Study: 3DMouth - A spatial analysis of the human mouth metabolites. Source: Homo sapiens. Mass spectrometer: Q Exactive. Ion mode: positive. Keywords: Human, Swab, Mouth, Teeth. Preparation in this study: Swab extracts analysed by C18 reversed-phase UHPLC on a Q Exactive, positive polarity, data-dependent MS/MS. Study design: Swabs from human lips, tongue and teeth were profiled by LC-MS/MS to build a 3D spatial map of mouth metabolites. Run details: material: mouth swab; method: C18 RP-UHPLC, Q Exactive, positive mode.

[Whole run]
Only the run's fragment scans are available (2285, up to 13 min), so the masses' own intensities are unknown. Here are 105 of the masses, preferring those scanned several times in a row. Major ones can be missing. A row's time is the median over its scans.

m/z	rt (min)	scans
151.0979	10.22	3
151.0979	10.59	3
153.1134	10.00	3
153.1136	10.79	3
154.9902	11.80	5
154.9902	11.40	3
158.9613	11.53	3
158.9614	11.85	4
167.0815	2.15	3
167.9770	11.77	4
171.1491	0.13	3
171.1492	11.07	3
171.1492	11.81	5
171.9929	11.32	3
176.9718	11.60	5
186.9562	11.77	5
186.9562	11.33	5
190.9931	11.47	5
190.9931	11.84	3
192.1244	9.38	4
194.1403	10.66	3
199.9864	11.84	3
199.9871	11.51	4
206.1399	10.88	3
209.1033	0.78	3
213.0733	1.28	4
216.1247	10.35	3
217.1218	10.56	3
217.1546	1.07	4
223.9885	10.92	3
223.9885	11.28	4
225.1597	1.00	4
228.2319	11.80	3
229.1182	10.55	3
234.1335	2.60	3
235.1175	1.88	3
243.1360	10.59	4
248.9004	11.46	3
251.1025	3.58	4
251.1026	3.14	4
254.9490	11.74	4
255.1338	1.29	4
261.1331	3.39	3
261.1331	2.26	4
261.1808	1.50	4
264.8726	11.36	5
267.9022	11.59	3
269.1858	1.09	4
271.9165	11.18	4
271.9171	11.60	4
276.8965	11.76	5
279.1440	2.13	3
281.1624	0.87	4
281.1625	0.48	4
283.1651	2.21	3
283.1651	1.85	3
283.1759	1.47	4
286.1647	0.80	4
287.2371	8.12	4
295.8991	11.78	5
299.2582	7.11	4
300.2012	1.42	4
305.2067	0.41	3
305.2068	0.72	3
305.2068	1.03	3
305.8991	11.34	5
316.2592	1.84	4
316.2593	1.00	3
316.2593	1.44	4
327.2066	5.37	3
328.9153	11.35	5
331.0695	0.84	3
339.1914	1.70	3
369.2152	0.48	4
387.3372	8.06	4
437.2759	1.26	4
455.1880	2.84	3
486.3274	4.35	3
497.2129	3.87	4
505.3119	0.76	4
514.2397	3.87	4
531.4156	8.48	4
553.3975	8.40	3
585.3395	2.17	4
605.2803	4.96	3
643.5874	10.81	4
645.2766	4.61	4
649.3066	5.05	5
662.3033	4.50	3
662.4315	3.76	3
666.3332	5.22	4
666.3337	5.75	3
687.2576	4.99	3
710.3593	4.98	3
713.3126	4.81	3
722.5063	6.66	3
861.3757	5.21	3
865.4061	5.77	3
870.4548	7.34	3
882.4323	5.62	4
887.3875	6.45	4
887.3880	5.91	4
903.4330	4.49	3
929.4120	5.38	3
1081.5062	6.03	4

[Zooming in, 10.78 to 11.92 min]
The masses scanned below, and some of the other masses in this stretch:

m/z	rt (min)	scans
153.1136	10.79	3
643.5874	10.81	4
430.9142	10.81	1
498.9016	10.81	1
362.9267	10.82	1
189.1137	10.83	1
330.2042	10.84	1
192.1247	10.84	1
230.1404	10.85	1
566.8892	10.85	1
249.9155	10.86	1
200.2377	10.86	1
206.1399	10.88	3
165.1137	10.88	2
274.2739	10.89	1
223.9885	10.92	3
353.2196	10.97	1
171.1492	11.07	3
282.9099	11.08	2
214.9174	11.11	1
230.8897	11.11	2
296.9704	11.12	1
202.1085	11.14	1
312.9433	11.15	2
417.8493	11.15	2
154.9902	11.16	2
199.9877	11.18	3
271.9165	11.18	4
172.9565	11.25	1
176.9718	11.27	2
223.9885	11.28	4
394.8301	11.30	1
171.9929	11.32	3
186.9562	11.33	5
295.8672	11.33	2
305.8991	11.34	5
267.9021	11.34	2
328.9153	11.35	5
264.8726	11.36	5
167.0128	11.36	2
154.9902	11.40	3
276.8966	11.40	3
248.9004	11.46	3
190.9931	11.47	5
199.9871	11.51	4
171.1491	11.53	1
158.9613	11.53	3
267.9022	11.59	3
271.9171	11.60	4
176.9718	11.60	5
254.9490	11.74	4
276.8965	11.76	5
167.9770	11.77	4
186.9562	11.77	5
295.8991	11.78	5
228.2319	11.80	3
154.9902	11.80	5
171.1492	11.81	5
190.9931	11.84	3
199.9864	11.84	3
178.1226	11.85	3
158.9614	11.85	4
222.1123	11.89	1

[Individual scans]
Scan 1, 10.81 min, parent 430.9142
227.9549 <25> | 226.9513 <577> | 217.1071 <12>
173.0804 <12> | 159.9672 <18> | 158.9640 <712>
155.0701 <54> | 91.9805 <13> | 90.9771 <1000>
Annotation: Likely salt cluster ion.

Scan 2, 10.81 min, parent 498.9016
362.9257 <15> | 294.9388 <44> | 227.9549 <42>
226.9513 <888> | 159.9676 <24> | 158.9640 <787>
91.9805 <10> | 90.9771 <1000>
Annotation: Likely salt cluster ion.

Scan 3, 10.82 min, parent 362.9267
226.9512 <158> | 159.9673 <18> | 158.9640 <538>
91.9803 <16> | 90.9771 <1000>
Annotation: Likely salt cluster ion.

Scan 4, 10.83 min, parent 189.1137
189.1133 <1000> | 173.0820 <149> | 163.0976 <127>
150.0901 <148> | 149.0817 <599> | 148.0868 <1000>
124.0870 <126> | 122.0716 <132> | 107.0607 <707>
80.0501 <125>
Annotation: Tentative composition C10H13N4+.
Assigned peaks: 189.1133: precursor; 173.0820: C9H9N4+; 163.0976: C8H11N4+; 149.0817: C7H9N4+; 148.0868: C8H10N3+; 124.0870: C6H10N3+; 122.0716: C6H8N3+; 107.0607: C6H7N2+; 80.0501: C5H6N+

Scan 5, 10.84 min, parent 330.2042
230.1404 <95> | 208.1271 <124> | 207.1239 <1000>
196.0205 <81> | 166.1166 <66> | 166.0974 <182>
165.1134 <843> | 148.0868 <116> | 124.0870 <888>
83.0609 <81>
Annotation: By mass alone: 166.0974 C8H12N3O+, 124.0870 C6H10N3+, 83.0609 C4H7N2+. Formula: undetermined. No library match.

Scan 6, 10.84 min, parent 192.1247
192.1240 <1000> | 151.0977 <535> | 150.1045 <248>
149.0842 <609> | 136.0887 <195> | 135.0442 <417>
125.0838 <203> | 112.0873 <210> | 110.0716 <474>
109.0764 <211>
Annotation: Composition C9H14N5+; not identified further. This scan alone may not settle the call.

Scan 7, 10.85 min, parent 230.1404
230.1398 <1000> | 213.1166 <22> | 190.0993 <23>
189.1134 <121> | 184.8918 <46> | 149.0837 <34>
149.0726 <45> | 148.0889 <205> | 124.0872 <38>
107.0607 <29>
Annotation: Composition C12H16N5+; not identified further. This scan alone may not settle the call.

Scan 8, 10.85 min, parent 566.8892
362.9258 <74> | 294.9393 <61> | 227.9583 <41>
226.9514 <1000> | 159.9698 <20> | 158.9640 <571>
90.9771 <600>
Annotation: Likely salt cluster ion.

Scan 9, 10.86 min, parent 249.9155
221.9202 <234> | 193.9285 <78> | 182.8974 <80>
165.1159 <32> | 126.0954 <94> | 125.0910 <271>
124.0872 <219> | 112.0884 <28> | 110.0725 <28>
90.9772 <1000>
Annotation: Likely inorganic or metal-containing ion.

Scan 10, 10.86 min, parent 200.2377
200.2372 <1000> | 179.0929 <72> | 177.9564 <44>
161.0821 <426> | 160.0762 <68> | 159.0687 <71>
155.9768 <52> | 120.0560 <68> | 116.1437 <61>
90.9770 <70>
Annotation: Tentative composition C13H30N+. This scan alone may not settle the call.

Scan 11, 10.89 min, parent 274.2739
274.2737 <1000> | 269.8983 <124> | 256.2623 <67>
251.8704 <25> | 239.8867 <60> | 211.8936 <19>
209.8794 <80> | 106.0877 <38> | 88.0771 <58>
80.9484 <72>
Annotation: Tentative composition C16H36NO2+.

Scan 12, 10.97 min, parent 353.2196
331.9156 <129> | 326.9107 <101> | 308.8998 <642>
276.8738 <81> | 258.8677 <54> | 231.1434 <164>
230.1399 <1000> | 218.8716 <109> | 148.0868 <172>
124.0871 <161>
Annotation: Reads as magnesium adduct ion (MgC13H35N3O4S+).

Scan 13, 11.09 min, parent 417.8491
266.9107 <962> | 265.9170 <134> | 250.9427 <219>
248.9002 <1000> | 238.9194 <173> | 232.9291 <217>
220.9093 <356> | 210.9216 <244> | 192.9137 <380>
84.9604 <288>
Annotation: Likely inorganic or metal-containing ion.

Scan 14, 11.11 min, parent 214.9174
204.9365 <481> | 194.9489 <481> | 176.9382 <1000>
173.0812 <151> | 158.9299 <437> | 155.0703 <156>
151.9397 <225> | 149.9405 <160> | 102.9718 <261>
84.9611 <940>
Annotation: Likely inorganic or metal-containing ion.

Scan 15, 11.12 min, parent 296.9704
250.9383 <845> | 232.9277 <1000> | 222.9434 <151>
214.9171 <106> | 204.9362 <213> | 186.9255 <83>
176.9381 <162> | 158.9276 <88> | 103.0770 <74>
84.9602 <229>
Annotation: Likely inorganic or metal-containing ion.

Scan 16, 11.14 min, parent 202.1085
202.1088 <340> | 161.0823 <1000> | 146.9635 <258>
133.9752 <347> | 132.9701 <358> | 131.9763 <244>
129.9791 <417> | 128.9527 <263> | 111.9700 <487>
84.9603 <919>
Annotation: Composition C10H12N5+; not identified further. This scan alone may not settle the call. Much of the strong signal is not assigned to this ion.

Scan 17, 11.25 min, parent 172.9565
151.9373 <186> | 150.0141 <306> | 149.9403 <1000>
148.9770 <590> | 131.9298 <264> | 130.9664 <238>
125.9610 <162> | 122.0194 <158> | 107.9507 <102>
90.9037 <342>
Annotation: Likely inorganic or metal-containing ion.

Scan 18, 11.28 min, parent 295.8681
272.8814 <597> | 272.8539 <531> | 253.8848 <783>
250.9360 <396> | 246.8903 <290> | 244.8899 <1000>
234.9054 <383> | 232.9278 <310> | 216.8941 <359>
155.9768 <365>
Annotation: Likely inorganic or metal-containing ion.

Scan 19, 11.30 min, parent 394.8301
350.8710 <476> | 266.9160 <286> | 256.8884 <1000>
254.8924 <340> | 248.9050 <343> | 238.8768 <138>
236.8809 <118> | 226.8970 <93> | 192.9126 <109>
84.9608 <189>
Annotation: Likely inorganic or metal-containing ion.

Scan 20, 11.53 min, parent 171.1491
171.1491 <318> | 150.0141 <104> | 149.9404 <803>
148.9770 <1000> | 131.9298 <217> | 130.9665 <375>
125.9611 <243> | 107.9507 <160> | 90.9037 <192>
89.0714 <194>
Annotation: Tentative composition C9H19N2O+. The call may need more than this one scan. Much of the strong signal is not assigned to this ion.

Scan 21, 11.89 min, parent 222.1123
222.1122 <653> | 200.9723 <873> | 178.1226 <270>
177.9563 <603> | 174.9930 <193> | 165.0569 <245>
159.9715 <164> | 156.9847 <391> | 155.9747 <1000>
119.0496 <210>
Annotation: Composition C12H16NO3+; not identified further. This scan alone may not settle the call. Much of the strong signal is not assigned to this ion.

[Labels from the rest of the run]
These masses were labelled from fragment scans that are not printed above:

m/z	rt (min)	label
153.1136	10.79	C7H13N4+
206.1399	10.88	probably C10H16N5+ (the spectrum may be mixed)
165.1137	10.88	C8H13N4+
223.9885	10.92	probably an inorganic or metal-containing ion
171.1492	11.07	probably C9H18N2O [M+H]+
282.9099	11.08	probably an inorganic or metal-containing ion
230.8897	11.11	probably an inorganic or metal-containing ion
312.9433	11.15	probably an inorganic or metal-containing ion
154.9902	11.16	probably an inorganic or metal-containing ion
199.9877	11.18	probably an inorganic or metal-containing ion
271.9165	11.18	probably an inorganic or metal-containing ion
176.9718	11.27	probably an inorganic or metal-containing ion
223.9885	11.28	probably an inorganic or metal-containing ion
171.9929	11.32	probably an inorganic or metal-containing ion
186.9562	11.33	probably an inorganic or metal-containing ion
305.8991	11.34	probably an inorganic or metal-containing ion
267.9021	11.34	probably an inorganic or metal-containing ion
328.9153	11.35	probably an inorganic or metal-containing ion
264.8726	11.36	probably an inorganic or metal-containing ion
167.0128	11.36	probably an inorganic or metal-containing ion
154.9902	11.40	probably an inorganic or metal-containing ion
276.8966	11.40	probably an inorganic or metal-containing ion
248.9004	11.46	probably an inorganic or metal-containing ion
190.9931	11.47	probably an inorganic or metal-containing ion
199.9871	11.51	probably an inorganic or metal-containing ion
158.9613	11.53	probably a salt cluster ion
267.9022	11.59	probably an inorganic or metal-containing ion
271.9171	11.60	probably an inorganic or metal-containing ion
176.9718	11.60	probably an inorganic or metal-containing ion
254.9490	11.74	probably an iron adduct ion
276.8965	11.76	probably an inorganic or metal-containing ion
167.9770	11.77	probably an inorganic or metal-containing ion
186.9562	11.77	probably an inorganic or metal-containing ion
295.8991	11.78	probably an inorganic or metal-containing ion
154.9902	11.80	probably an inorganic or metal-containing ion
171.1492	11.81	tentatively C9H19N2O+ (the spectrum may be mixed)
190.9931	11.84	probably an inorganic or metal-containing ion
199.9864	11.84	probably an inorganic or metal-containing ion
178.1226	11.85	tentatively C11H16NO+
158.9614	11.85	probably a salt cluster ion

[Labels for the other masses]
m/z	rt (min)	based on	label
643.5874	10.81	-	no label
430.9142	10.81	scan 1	probably a salt cluster ion
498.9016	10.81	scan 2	probably a salt cluster ion
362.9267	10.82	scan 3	probably a salt cluster ion
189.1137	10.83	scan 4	tentatively C10H13N4+
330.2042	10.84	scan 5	no label
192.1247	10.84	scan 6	probably C9H14N5+
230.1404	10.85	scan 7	probably C12H16N5+
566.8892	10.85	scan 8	probably a salt cluster ion
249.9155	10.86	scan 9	probably an inorganic or metal-containing ion
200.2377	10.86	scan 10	tentatively C13H30N+
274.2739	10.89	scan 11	tentatively C16H36NO2+
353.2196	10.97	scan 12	probably a magnesium adduct ion
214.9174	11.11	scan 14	probably an inorganic or metal-containing ion
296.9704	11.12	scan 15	probably an inorganic or metal-containing ion
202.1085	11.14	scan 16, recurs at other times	probably C10H12N5+ (the spectrum may be mixed) (perhaps background, or a peak's tail)
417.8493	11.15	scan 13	probably an inorganic or metal-containing ion
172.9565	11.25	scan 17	probably an inorganic or metal-containing ion
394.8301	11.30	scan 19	probably an inorganic or metal-containing ion
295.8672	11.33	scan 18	probably an inorganic or metal-containing ion
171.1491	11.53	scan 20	tentatively C9H19N2O+ (the spectrum may be mixed)
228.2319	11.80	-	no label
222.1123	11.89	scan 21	probably C12H16NO3+ (the spectrum may be mixed)